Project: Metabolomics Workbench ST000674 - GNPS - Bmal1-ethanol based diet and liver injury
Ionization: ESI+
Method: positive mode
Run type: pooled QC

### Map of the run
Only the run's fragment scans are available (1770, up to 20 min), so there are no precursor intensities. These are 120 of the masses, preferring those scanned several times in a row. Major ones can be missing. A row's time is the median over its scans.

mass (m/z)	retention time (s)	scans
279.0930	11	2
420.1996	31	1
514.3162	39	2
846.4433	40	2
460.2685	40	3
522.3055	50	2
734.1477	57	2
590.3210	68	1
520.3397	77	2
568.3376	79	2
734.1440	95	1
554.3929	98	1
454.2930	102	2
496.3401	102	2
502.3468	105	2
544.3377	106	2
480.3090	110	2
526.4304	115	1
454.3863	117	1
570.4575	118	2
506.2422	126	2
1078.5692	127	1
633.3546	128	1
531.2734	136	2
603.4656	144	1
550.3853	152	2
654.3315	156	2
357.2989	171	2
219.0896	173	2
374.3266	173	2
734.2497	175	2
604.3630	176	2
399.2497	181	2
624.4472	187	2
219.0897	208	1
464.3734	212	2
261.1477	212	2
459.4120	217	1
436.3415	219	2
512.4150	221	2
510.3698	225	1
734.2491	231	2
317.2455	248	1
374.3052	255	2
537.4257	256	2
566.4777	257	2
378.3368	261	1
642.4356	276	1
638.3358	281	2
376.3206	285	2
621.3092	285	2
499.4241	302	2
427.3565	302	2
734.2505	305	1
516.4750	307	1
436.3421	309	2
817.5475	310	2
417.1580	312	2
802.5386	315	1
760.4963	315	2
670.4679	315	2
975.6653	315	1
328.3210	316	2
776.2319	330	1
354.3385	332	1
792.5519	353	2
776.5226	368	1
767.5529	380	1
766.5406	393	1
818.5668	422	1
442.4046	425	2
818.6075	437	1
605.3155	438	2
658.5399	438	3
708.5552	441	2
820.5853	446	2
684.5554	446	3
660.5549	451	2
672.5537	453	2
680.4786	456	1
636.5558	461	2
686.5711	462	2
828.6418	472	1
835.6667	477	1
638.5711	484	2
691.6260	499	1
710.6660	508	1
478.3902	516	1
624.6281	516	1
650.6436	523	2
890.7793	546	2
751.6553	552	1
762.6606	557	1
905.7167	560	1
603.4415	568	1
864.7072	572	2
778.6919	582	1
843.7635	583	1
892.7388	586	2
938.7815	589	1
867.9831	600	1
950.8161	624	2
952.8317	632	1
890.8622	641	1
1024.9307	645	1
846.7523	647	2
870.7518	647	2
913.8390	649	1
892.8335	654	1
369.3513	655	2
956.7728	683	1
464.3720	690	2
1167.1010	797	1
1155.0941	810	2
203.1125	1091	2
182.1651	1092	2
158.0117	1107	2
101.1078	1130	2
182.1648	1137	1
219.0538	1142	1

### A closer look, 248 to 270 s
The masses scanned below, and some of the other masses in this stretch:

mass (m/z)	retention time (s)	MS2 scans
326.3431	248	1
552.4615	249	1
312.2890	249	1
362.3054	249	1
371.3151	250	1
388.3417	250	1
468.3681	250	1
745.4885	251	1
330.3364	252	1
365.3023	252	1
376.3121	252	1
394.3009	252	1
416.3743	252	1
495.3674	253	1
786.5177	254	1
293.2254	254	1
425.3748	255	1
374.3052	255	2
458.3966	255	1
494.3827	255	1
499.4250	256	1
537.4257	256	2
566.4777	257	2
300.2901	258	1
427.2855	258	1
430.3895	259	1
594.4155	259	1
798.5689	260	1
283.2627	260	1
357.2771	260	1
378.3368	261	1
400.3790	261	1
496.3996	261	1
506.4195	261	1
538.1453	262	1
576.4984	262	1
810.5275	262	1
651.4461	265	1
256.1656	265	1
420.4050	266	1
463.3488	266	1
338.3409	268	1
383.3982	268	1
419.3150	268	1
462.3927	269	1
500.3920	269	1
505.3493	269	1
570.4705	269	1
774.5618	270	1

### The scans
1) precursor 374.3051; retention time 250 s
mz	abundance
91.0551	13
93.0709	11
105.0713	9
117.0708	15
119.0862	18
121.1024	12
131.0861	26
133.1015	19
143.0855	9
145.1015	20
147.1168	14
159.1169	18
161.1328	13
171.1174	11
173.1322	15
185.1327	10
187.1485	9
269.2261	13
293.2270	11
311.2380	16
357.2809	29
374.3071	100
Tentative composition C24H40NO2+.

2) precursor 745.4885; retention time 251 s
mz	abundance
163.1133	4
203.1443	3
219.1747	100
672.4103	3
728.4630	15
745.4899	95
Tentatively CC(C)(C)c1cc(Cn2c(=O)n(Cc3cc(C(C)(C)C)c(O)c(C(C)(C)C)c3)c(=O)n(Cc3cc(C(C)(C)C)c(O)c(C(C)(C)C)c3)c2=O)ccc1O (C44H61N3O6, [M+NH4]+).
Possible structures for C44H61N3O6 [M+NH4]+ (probability): CC(C)(C)c1cc(Cn2c(=O)n(Cc3cc(C(C)(C)C)c(O)c(C(C)(C)C)c3)c(=O)n(Cc3cc(C(C)(C)C)c(O)c(C(C)(C)C)c3)c2=O)ccc1O, p=0.67; other, p=0.33

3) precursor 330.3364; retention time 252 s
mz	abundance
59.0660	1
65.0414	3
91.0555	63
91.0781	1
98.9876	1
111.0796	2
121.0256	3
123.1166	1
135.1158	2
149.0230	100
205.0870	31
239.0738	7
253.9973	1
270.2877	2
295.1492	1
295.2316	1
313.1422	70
Tentative composition C20H44NO2+. Much of the strong signal is not assigned to this ion.

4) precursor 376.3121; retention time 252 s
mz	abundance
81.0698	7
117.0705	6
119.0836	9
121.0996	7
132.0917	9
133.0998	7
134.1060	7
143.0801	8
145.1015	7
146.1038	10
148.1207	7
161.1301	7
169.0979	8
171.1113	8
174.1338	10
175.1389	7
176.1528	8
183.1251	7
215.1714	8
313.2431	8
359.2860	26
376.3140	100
Mass differences fit NH3 to 359.2860. By mass alone: 145.1015 C11H13+, 117.0705 C9H9+, 81.0698 C6H9+.

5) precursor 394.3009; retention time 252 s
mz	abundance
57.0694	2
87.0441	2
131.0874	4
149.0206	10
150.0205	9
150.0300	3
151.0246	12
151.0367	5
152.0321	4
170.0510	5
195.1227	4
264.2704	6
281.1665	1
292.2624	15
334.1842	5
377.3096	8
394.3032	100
By mass alone: 87.0441 C4H7O2+, 57.0694 C4H9+.

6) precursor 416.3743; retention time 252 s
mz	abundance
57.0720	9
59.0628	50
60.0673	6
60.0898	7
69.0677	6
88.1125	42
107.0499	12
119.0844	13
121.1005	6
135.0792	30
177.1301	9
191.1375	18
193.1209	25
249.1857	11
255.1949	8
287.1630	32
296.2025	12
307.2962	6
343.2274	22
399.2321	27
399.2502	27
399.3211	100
By mass alone: 107.0499 C7H7O+, 88.1125 C5H14N+.

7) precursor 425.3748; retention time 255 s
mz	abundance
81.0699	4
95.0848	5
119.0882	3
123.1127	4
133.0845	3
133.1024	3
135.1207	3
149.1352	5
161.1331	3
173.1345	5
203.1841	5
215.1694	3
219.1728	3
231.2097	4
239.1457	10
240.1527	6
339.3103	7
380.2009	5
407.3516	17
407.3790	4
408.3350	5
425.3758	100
By mass alone: 161.1331 C12H17+, 133.1024 C10H13+, 81.0699 C6H9+.

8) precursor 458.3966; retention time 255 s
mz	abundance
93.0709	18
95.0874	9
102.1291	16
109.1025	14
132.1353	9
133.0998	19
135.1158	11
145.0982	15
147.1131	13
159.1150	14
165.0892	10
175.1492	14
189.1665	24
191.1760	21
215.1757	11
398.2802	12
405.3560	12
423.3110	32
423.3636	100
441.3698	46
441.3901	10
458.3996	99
Tentative composition C30H52NO2+. This scan alone may not settle the call.

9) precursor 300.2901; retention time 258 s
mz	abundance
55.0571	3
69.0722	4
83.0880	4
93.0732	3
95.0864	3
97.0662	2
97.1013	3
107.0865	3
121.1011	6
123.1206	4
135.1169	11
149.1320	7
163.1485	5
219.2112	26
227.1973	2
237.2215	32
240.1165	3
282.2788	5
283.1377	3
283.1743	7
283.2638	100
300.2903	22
A weak lead: FA 16:1 ethyl ester, C18H34O2, [M+NH4]+.

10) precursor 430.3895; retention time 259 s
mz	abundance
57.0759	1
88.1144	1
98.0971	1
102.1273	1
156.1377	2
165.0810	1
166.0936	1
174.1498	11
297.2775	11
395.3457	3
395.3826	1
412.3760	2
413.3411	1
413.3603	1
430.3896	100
Ion C25H52NO4+, likely [M+H]+ of C25H51NO4; structure open.
Possible structures for C25H51NO4 [M+H]+ (probability): CCCCCCCCCCCCCCCC(=O)OC(C)CN(CC(C)O)CC(C)O (in silico), p=0.17; other, p=0.83

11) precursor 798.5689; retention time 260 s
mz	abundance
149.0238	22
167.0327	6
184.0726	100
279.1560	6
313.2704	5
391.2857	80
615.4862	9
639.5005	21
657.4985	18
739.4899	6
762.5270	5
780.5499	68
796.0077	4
Tentative composition C44H81NO9P+. This scan alone may not settle the call.

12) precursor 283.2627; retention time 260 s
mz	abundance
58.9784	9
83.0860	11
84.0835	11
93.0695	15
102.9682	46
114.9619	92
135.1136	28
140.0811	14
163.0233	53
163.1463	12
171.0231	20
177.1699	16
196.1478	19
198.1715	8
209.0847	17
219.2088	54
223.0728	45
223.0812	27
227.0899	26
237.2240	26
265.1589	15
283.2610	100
Appears at about the same time as scan 9, and the two masses fit one molecule, C18H34O2, as [M+NH4]+ there and [M+H]+ here. From this scan alone: By mass alone: 83.0860 C6H11+.

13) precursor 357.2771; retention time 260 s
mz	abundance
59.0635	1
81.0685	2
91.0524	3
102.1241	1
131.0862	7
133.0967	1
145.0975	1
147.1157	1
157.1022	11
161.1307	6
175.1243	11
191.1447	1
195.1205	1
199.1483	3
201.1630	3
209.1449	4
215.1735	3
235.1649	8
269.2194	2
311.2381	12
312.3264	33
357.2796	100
By mass alone: 157.1022 C12H13+, 131.0862 C10H11+.

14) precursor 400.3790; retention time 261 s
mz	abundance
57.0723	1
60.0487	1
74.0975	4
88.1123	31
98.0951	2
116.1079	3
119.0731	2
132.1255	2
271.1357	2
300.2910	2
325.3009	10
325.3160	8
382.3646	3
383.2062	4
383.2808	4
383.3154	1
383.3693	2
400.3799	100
Ion C24H50NO3+, likely [M+H]+ of C24H49NO3; structure open.
Possible structures for C24H49NO3 [M+H]+ (probability): N,N-bis(2-hydroxypropyl)octadecanamide, CCCCCCCCCCCCCCCCCC(=O)N(CC(C)O)CC(C)O, p=0.10; N,N-bis(3-hydroxypropyl)octadecanamide, CCCCCCCCCCCCCCCCCC(=O)N(CCCO)CCCO, p=0.06; other, p=0.84

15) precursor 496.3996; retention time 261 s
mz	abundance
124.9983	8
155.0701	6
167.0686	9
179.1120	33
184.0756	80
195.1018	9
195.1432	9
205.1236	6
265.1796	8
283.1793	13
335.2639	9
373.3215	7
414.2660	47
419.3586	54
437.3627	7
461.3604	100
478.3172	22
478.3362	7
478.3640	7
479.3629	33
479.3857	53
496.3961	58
Tentative formulas, best first: C29H54NO5+, score 0.51.

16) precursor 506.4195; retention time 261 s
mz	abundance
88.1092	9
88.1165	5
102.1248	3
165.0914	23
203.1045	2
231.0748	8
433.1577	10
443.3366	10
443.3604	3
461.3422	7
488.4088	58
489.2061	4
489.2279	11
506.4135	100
Tentative formulas, best first: C31H56NO4+, score 0.84. If right, neutral C31H55NO4, [M+H]+. Mass differences fit H2O to 488.4088.

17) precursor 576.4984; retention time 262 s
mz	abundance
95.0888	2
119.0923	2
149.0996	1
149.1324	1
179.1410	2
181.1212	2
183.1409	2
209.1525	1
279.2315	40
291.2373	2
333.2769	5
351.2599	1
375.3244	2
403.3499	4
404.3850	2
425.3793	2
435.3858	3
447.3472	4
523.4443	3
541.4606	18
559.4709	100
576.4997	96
Ion C36H66NO4+, likely [M+NH4]+ of C36H62O4; structure open.

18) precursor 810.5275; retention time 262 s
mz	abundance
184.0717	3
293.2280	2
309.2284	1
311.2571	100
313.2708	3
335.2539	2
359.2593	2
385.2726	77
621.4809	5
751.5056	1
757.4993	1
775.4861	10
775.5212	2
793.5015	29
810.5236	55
Ion C44H77NO10P+, likely [M+NH4]+ of C44H73O10P; structure open. Likely class: Glycerophospholipids.

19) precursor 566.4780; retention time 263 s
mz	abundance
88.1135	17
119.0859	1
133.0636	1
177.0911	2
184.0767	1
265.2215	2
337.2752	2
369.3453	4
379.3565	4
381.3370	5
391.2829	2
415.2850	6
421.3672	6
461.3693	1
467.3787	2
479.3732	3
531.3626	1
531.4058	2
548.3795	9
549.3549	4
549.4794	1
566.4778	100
By mass alone: 119.0859 C9H11+.

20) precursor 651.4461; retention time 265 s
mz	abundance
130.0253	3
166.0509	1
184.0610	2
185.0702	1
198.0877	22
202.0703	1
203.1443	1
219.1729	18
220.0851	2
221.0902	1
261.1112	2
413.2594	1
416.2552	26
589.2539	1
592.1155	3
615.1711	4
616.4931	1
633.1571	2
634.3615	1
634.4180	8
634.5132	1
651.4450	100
Tentative formulas, best first: C36H60N4NaO5+, score 0.20; C38H59N4O5+, score 0.12. Mass differences fit NH3 to 634.4180.

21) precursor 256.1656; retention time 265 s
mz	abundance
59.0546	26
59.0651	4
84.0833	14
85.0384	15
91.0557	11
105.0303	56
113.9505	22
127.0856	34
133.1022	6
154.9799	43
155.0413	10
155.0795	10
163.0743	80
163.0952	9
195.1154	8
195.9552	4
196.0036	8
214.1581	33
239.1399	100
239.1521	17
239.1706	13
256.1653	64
Tentative formulas, best first: C12H22N3O3+, score 0.54. If right, neutral C12H21N3O3, [M+H]+. Mass differences fit NH3 to 239.1399.

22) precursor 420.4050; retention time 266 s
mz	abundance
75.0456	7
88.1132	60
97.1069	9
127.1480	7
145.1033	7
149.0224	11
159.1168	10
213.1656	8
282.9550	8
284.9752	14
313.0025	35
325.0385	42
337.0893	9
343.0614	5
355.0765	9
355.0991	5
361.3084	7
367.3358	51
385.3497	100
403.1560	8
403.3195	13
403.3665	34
By mass alone: 159.1168 C12H15+, 127.1480 C9H19+, 88.1132 C5H14N+.

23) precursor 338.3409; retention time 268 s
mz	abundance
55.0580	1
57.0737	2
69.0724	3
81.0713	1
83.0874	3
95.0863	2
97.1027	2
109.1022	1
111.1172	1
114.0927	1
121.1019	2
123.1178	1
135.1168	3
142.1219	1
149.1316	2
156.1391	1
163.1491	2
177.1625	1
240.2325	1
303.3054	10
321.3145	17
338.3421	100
The ion is C22H44NO+. Likely class: Fatty Acyls.

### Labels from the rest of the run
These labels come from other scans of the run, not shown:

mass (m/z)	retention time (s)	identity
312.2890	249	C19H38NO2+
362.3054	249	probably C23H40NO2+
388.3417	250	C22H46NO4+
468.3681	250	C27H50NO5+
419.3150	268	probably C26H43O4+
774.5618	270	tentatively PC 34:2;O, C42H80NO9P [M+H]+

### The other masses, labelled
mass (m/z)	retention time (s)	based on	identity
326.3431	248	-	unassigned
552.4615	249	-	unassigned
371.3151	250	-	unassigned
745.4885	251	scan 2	tentatively CC(C)(C)c1cc(Cn2c(=O)n(Cc3cc(C(C)(C)C)c(O)c(C(C)(C)C)c3)c(=O)n(Cc3cc(C(C)(C)C)c(O)c(C(C)(C)C)c3)c2=O)ccc1O, C44H61N3O6 [M+NH4]+, usually a lab contaminant
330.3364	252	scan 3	tentatively C20H44NO2+ (the spectrum may be mixed)
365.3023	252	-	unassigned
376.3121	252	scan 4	unassigned
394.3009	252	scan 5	unassigned
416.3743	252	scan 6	unassigned
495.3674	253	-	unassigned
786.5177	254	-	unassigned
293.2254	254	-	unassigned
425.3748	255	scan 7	unassigned
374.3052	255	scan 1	tentatively C24H40NO2+
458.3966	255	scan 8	tentatively C30H52NO2+
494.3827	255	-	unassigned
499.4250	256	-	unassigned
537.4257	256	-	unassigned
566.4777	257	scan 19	unassigned
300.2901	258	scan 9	tentatively FA 16:1 ethyl ester, C18H34O2 [M+NH4]+
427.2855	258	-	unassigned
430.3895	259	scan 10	probably C25H51NO4 [M+H]+
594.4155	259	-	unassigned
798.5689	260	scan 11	tentatively C44H81NO9P+
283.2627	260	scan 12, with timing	probably [M+H]+ of the molecule that gives 300.2901 (tentatively FA 16:1 ethyl ester)
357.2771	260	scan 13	unassigned
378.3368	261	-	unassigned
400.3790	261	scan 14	probably C24H49NO3 [M+H]+
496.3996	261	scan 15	unassigned
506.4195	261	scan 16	unassigned
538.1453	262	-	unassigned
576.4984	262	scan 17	probably C36H62O4 [M+NH4]+
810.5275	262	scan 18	probably C44H73O10P [M+NH4]+
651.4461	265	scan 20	unassigned
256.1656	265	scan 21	unassigned
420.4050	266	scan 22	unassigned
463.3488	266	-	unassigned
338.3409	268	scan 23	C22H44NO+
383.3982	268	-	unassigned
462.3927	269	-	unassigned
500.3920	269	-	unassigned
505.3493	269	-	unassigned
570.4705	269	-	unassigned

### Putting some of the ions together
- At 258 s, 2 masses probably come from one molecule, tentatively FA 16:1 ethyl ester (C18H34O2): 300.2901 [M+NH4]+ and 283.2627 [M+H]+.